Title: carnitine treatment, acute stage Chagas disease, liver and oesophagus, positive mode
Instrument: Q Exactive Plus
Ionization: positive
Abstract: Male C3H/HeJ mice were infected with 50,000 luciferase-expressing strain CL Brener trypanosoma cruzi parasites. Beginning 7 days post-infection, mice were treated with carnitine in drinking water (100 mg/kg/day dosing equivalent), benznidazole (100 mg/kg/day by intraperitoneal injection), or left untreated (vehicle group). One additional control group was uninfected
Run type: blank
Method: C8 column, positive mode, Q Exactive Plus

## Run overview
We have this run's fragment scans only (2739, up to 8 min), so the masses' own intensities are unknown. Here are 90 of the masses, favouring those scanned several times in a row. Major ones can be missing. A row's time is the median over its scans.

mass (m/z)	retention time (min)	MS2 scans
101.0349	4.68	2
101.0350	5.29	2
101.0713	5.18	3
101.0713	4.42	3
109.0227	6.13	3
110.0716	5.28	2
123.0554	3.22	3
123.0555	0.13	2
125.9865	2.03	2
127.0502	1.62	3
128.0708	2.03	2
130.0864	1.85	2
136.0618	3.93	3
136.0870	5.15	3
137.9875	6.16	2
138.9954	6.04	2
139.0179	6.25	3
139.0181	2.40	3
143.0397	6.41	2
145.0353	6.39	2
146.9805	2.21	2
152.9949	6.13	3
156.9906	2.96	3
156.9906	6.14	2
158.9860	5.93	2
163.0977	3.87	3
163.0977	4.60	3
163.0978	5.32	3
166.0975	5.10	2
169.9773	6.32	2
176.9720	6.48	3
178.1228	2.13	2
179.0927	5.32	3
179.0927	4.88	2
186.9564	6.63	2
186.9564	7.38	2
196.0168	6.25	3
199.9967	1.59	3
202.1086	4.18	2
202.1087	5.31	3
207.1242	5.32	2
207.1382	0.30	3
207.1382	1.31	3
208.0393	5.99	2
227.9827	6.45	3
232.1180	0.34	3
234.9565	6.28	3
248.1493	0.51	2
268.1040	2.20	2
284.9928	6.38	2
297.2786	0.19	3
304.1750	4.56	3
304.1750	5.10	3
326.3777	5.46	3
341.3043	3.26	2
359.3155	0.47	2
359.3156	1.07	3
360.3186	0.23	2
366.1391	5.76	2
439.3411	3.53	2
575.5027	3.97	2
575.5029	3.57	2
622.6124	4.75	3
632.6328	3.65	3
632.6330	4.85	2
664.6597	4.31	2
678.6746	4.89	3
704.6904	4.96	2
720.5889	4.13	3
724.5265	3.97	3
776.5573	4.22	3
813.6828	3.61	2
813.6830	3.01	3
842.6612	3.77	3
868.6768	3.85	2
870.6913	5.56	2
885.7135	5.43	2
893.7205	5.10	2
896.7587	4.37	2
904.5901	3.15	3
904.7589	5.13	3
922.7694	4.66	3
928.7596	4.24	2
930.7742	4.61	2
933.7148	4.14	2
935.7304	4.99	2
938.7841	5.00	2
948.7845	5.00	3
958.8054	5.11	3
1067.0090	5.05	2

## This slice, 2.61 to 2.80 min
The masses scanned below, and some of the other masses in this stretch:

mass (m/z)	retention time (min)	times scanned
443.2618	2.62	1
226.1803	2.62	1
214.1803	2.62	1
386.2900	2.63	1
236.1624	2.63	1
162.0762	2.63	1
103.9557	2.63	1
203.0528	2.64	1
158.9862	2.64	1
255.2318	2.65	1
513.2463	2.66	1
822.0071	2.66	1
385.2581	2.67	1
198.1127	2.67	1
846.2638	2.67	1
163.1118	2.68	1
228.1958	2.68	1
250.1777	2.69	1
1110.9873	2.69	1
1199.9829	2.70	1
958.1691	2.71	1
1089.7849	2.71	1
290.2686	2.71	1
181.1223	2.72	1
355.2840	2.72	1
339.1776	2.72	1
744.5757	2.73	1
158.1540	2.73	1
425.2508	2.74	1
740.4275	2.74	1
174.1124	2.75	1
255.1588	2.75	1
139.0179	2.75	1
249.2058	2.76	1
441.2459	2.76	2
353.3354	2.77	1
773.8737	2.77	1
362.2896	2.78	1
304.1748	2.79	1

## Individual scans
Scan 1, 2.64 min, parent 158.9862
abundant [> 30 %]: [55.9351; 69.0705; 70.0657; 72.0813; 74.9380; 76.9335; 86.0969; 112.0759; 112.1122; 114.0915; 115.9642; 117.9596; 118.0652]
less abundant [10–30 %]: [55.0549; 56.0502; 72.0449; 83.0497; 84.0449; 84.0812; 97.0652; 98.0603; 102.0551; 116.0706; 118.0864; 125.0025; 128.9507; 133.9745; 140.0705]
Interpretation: Likely inorganic or metal-containing ion. This scan alone may not settle the call. Confidence 0.78.

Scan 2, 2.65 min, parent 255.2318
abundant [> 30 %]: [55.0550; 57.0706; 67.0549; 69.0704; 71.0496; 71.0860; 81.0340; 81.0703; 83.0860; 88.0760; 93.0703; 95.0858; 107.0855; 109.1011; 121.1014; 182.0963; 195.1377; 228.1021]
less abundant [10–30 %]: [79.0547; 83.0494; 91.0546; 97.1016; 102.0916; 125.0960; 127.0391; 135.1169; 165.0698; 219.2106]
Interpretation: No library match. No formula scored well. Losses from the precursor: 2 H2O to 219.2106. Fragments with one fitting formula: 109.1011 C8H13+, 97.1016 C7H13+, 95.0858 C7H11+, 83.0860 C6H11+, 83.0494 C5H7O+, 81.0703 C6H9+, 71.0860 C5H11+, 71.0496 C4H7O+, 69.0704 C5H9+, 67.0549 C5H7+, 57.0706 C4H9+.

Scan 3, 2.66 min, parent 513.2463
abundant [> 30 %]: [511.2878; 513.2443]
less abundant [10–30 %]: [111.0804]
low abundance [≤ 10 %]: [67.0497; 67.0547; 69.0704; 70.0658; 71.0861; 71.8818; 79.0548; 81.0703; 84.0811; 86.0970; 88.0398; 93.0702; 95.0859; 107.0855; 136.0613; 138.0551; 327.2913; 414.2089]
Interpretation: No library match. No formula scored well. Fragments with one fitting formula: 138.0551 C7H8NO2+, 111.0804 C7H11O+, 107.0855 C8H11+, 95.0859 C7H11+, 93.0702 C7H9+, 88.0398 C3H6NO2+, 86.0970 C5H12N+, 84.0811 C5H10N+, 81.0703 C6H9+, 79.0548 C6H7+, 71.0861 C5H11+, 70.0658 C4H8N+, 69.0704 C5H9+, 67.0547 C5H7+.

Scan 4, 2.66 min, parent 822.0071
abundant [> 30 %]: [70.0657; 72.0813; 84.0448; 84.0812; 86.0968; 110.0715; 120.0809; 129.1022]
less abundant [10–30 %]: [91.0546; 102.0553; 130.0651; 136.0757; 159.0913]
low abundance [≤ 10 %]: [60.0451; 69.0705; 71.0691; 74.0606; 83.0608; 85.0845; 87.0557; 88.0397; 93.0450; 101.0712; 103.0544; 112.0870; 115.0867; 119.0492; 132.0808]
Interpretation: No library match. No formula scored well. Fragments with one fitting formula: 136.0757 C8H10NO+, 132.0808 C9H10N+, 130.0651 C9H8N+, 129.1022 C6H13N2O+, 120.0809 C8H10N+, 110.0715 C5H8N3+, 103.0544 C8H7+, 102.0553 C4H8NO2+, 101.0712 C4H9N2O+, 93.0450 C5H5N2+, 91.0546 C7H7+, 87.0557 C3H7N2O+, 86.0968 C5H12N+, 84.0812 C5H10N+, 84.0448 C4H6NO+, 83.0608 C4H7N2+, 74.0606 C3H8NO+, 72.0813 C4H10N+, 70.0657 C4H8N+, 69.0705 C5H9+, 60.0451 C2H6NO+.

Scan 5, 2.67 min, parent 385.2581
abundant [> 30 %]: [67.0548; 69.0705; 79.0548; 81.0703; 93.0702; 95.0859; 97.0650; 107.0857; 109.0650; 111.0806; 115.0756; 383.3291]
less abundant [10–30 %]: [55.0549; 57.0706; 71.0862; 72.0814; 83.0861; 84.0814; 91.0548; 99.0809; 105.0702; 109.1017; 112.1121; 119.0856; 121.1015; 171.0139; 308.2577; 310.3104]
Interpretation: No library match. No formula scored well. Fragments with one fitting formula: 119.0856 C9H11+, 115.0756 C6H11O2+, 112.1121 C7H14N+, 111.0806 C7H11O+, 109.1017 C8H13+, 109.0650 C7H9O+, 107.0857 C8H11+, 105.0702 C8H9+, 99.0809 C6H11O+, 97.0650 C6H9O+, 95.0859 C7H11+, 93.0702 C7H9+, 91.0548 C7H7+, 84.0814 C5H10N+, 83.0861 C6H11+, 81.0703 C6H9+, 79.0548 C6H7+, 72.0814 C4H10N+, 71.0862 C5H11+, 69.0705 C5H9+, 67.0548 C5H7+, 57.0706 C4H9+, 55.0549 C4H7+.

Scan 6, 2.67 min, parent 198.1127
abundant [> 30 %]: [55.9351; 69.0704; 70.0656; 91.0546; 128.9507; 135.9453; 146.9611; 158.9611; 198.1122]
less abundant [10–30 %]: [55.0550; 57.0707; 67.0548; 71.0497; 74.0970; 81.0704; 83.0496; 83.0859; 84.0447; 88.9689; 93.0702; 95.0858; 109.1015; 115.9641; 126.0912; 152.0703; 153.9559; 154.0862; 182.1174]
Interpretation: The ion is C10H16NO3+. Confidence 0.99.
Peaks:
  55.0550: C4H7+
  57.0707: C4H9+
  67.0548: C5H7+
  69.0704: C5H9+
  70.0656: C4H8N+
  71.0497: C4H7O+
  74.0970: C4H12N+
  81.0704: C6H9+
  83.0496: C5H7O+
  83.0859: C6H11+
  84.0447: C4H6NO+
  91.0546: C7H7+
  93.0702: C7H9+
  95.0858: C7H11+
  109.1015: C8H13+ loss of C2H3NO3
  126.0912: C7H12NO+ loss of C3H4O2
  152.0703: C8H10NO2+ loss of C2H6O
  154.0862: C8H12NO2+ loss of C2H4O
  198.1122: precursor

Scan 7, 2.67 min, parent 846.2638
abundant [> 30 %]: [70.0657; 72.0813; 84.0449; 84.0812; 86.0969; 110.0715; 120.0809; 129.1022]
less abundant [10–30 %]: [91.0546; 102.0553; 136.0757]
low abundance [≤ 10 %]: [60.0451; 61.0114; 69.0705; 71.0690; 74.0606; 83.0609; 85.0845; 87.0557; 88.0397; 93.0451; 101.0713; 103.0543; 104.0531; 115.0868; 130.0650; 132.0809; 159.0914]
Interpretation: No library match. No formula scored well. Fragments with one fitting formula: 159.0914 C10H11N2+, 136.0757 C8H10NO+, 130.0650 C9H8N+, 129.1022 C6H13N2O+, 120.0809 C8H10N+, 110.0715 C5H8N3+, 103.0543 C8H7+, 102.0553 C4H8NO2+, 101.0713 C4H9N2O+, 91.0546 C7H7+, 87.0557 C3H7N2O+, 86.0969 C5H12N+, 84.0812 C5H10N+, 84.0449 C4H6NO+, 83.0609 C4H7N2+, 74.0606 C3H8NO+, 72.0813 C4H10N+, 70.0657 C4H8N+, 69.0705 C5H9+, 60.0451 C2H6NO+.

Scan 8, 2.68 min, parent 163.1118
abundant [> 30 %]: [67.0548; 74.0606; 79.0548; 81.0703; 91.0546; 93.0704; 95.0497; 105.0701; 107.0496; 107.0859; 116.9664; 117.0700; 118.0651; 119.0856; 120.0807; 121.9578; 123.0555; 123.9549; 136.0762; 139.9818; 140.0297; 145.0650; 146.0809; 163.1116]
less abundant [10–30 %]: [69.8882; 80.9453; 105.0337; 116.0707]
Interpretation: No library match. No formula scored well. Losses from the precursor: C2H6O to 117.0700, C4H8 to 107.0496, C5H8 to 95.0497. Fragments with one fitting formula: 120.0807 C8H10N+, 119.0856 C9H11+, 118.0651 C8H8N+, 117.0700 C9H9+, 107.0859 C8H11+, 107.0496 C7H7O+, 105.0701 C8H9+, 95.0497 C6H7O+, 93.0704 C7H9+, 91.0546 C7H7+, 81.0703 C6H9+, 79.0548 C6H7+, 67.0548 C5H7+.

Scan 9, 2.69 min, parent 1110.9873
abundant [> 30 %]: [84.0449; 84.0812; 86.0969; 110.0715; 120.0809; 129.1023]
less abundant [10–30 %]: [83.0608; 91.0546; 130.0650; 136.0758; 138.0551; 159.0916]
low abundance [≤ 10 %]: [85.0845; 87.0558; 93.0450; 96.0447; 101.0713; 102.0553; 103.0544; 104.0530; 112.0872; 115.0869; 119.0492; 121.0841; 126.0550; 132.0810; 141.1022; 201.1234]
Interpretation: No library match. No formula scored well. Fragments with one fitting formula: 159.0916 C10H11N2+, 141.1022 C7H13N2O+, 138.0551 C7H8NO2+, 136.0758 C8H10NO+, 132.0810 C9H10N+, 130.0650 C9H8N+, 129.1023 C6H13N2O+, 126.0550 C6H8NO2+, 120.0809 C8H10N+, 115.0869 C5H11N2O+, 112.0872 C5H10N3+, 110.0715 C5H8N3+, 103.0544 C8H7+, 102.0553 C4H8NO2+, 101.0713 C4H9N2O+, 96.0447 C5H6NO+, 93.0450 C5H5N2+, 91.0546 C7H7+, 87.0558 C3H7N2O+, 86.0969 C5H12N+, 84.0812 C5H10N+, 84.0449 C4H6NO+, 83.0608 C4H7N2+.

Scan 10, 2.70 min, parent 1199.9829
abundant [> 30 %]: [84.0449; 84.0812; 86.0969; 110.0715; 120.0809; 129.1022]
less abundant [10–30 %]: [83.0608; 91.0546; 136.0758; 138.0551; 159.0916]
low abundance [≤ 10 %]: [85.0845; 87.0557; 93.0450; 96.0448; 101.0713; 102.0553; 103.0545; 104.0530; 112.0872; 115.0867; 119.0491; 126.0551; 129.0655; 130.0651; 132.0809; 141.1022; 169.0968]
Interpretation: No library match. No formula scored well. Fragments with one fitting formula: 159.0916 C10H11N2+, 141.1022 C7H13N2O+, 138.0551 C7H8NO2+, 136.0758 C8H10NO+, 132.0809 C9H10N+, 130.0651 C9H8N+, 129.1022 C6H13N2O+, 126.0551 C6H8NO2+, 120.0809 C8H10N+, 115.0867 C5H11N2O+, 112.0872 C5H10N3+, 110.0715 C5H8N3+, 103.0545 C8H7+, 102.0553 C4H8NO2+, 101.0713 C4H9N2O+, 96.0448 C5H6NO+, 93.0450 C5H5N2+, 91.0546 C7H7+, 87.0557 C3H7N2O+, 86.0969 C5H12N+, 84.0812 C5H10N+, 84.0449 C4H6NO+, 83.0608 C4H7N2+.

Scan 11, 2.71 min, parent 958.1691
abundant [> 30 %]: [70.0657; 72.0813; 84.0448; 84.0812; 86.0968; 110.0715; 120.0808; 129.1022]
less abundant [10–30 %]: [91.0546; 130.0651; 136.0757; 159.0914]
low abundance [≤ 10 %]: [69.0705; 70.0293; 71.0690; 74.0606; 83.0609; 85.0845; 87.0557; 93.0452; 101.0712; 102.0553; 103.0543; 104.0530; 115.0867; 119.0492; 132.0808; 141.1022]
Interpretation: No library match. No formula scored well. Fragments with one fitting formula: 136.0757 C8H10NO+, 132.0808 C9H10N+, 130.0651 C9H8N+, 129.1022 C6H13N2O+, 120.0808 C8H10N+, 110.0715 C5H8N3+, 103.0543 C8H7+, 102.0553 C4H8NO2+, 101.0712 C4H9N2O+, 93.0452 C5H5N2+, 91.0546 C7H7+, 87.0557 C3H7N2O+, 86.0968 C5H12N+, 84.0812 C5H10N+, 84.0448 C4H6NO+, 83.0609 C4H7N2+, 74.0606 C3H8NO+, 72.0813 C4H10N+, 70.0657 C4H8N+, 69.0705 C5H9+.

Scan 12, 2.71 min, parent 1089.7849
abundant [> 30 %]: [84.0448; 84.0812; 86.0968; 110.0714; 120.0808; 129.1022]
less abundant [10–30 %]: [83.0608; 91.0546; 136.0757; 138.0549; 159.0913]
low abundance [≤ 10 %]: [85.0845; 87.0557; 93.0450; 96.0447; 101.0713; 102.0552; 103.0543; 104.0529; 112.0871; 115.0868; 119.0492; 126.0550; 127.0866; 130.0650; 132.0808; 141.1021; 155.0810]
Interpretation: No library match. No formula scored well. Fragments with one fitting formula: 138.0549 C7H8NO2+, 136.0757 C8H10NO+, 132.0808 C9H10N+, 130.0650 C9H8N+, 129.1022 C6H13N2O+, 127.0866 C6H11N2O+, 126.0550 C6H8NO2+, 120.0808 C8H10N+, 115.0868 C5H11N2O+, 112.0871 C5H10N3+, 110.0714 C5H8N3+, 103.0543 C8H7+, 102.0552 C4H8NO2+, 101.0713 C4H9N2O+, 96.0447 C5H6NO+, 93.0450 C5H5N2+, 91.0546 C7H7+, 87.0557 C3H7N2O+, 86.0968 C5H12N+, 84.0812 C5H10N+, 84.0448 C4H6NO+, 83.0608 C4H7N2+.

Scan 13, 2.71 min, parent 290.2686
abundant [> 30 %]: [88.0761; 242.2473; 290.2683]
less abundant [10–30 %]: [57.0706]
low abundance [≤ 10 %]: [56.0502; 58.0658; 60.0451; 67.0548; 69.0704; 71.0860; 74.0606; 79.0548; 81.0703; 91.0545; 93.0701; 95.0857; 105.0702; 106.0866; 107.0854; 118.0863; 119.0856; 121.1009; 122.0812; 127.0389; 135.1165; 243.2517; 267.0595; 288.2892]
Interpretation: Ion C16H36NO3+, likely [M+H]+ of C16H35NO3; structure open. Confidence 0.84. Class: Organonitrogen compounds.
Peaks:
  56.0502: C3H6N+
  57.0706: C4H9+
  58.0658: C3H8N+
  60.0451: C2H6NO+
  67.0548: C5H7+
  69.0704: C5H9+
  71.0860: C5H11+
  74.0606: C3H8NO+
  79.0548: C6H7+
  81.0703: C6H9+
  88.0761: C4H10NO+
  91.0545: C7H7+
  93.0701: C7H9+
  95.0857: C7H11+
  105.0702: C8H9+
  106.0866: C4H12NO2+
  107.0854: C8H11+
  118.0863: C5H12NO2+
  119.0856: C9H11+
  122.0812: C4H12NO3+
  135.1165: C10H15+
  290.2683: precursor
Chance of each structure for C16H35NO3 [M+H]+:
  N,N-bis(2-hydroxyethyl)dodecan-1-amine oxide, CCCCCCCCCCCC[N+]([O-])(CCO)CCO, p=49%
  none of these, p=51%

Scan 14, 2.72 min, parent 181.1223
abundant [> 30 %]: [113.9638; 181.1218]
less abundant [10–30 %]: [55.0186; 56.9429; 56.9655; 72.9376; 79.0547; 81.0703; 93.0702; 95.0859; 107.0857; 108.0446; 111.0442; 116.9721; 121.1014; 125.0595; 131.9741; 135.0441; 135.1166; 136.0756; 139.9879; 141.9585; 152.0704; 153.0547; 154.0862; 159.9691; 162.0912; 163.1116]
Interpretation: Ion C11H17O2+, likely [M+H]+ of C11H16O2; structure open.

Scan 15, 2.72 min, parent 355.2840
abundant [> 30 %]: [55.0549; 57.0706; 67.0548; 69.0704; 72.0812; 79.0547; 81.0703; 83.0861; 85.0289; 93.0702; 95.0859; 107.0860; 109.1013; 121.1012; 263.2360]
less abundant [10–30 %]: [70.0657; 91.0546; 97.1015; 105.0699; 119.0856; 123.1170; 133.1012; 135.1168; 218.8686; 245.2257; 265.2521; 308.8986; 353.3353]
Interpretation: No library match. No formula scored well. Fragments with one fitting formula: 135.1168 C10H15+, 133.1012 C10H13+, 123.1170 C9H15+, 119.0856 C9H11+, 109.1013 C8H13+, 107.0860 C8H11+, 105.0699 C8H9+, 97.1015 C7H13+, 95.0859 C7H11+, 93.0702 C7H9+, 91.0546 C7H7+, 85.0289 C4H5O2+, 83.0861 C6H11+, 81.0703 C6H9+, 79.0547 C6H7+, 72.0812 C4H10N+, 70.0657 C4H8N+, 69.0704 C5H9+, 67.0548 C5H7+, 57.0706 C4H9+, 55.0549 C4H7+.

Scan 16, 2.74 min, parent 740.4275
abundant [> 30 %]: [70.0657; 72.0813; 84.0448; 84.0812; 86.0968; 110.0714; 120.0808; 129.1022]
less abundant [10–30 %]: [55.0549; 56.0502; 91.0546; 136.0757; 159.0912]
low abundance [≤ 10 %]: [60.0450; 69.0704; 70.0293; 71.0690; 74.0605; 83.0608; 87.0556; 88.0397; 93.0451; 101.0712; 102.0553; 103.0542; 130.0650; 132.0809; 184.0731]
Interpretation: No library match. No formula scored well. Fragments with one fitting formula: 136.0757 C8H10NO+, 130.0650 C9H8N+, 129.1022 C6H13N2O+, 120.0808 C8H10N+, 110.0714 C5H8N3+, 103.0542 C8H7+, 102.0553 C4H8NO2+, 101.0712 C4H9N2O+, 91.0546 C7H7+, 86.0968 C5H12N+, 84.0812 C5H10N+, 84.0448 C4H6NO+, 83.0608 C4H7N2+, 74.0605 C3H8NO+, 72.0813 C4H10N+, 70.0657 C4H8N+, 69.0704 C5H9+, 60.0450 C2H6NO+, 56.0502 C3H6N+, 55.0549 C4H7+.

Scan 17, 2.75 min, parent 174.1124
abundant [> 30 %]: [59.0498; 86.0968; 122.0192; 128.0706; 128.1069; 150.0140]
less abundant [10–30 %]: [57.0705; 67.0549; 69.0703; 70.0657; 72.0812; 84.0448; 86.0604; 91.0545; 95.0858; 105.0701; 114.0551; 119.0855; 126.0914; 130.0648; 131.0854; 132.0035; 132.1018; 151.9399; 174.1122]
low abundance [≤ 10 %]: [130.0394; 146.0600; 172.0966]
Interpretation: Ion C8H16NO3+, likely [M+H]+ of C8H15NO3; structure open. Confidence 1.00.
Peaks:
  57.0705: C4H9+
  59.0498: C3H7O+
  67.0549: C5H7+
  69.0703: C5H9+
  70.0657: C4H8N+
  72.0812: C4H10N+
  84.0448: C4H6NO+ loss of C4H10O2
  86.0604: C4H8NO+ loss of C4H8O2
  86.0968: C5H12N+ loss of C3H4O3
  91.0545: C7H7+
  95.0858: C7H11+ loss of CH5NO3
  114.0551: C5H8NO2+ loss of C3H8O
  126.0914: C7H12NO+ loss of CH4O2
  128.0706: C6H10NO2+ loss of C2H6O
  128.1069: C7H14NO+ loss of CH2O2
  132.1018: C6H14NO2+ loss of C2H2O
  174.1122: precursor
Chance of each structure for C8H15NO3 [M+H]+:
  N-acetyl-l-leucine, CC(=O)NC(CC(C)C)C(=O)O, p=48%
  N-Acetyl-allo-isoleucine, CCC(C)C(NC(C)=O)C(=O)O, p=10%
  none of these, p=42%

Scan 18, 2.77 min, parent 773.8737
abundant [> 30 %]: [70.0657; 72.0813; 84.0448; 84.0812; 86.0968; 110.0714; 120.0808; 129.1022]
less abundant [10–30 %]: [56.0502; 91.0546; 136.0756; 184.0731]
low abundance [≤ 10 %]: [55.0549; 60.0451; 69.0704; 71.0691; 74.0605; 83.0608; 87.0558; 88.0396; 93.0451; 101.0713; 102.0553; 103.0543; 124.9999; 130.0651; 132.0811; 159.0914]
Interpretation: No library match. No formula scored well. Fragments with one fitting formula: 159.0914 C10H11N2+, 130.0651 C9H8N+, 129.1022 C6H13N2O+, 120.0808 C8H10N+, 110.0714 C5H8N3+, 103.0543 C8H7+, 102.0553 C4H8NO2+, 101.0713 C4H9N2O+, 91.0546 C7H7+, 88.0396 C3H6NO2+, 87.0558 C3H7N2O+, 86.0968 C5H12N+, 84.0812 C5H10N+, 84.0448 C4H6NO+, 83.0608 C4H7N2+, 74.0605 C3H8NO+, 72.0813 C4H10N+, 70.0657 C4H8N+, 69.0704 C5H9+, 56.0502 C3H6N+, 55.0549 C4H7+.

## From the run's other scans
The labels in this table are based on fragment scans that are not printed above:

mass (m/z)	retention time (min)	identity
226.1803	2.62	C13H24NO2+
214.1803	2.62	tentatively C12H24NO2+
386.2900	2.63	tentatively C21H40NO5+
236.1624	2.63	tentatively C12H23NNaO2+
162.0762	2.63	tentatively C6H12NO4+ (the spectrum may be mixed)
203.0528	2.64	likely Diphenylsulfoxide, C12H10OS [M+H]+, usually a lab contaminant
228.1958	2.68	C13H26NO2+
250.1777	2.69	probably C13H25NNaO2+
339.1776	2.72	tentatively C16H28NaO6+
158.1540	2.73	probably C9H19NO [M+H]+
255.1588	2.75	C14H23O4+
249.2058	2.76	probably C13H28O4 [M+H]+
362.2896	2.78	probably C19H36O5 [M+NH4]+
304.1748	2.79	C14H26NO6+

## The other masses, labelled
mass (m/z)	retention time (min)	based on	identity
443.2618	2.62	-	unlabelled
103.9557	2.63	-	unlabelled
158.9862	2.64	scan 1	probably an inorganic or metal-containing ion
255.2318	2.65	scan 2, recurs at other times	unlabelled (perhaps background, or a peak's tail)
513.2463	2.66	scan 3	unlabelled
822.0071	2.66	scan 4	unlabelled
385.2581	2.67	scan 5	unlabelled
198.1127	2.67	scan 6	C10H16NO3+
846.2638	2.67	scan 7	unlabelled
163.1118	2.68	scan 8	unlabelled
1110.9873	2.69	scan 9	unlabelled
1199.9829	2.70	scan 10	unlabelled
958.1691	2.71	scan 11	unlabelled
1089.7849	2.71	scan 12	unlabelled
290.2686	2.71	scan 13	probably C16H35NO3 [M+H]+
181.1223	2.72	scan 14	probably C11H16O2 [M+H]+
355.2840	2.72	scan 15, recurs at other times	unlabelled (perhaps background, or a peak's tail)
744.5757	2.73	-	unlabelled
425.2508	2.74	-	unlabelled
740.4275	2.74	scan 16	unlabelled
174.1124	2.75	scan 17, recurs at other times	probably C8H15NO3 [M+H]+ (perhaps background, or a peak's tail)
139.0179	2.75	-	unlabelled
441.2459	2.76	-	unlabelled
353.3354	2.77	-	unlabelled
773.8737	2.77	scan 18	unlabelled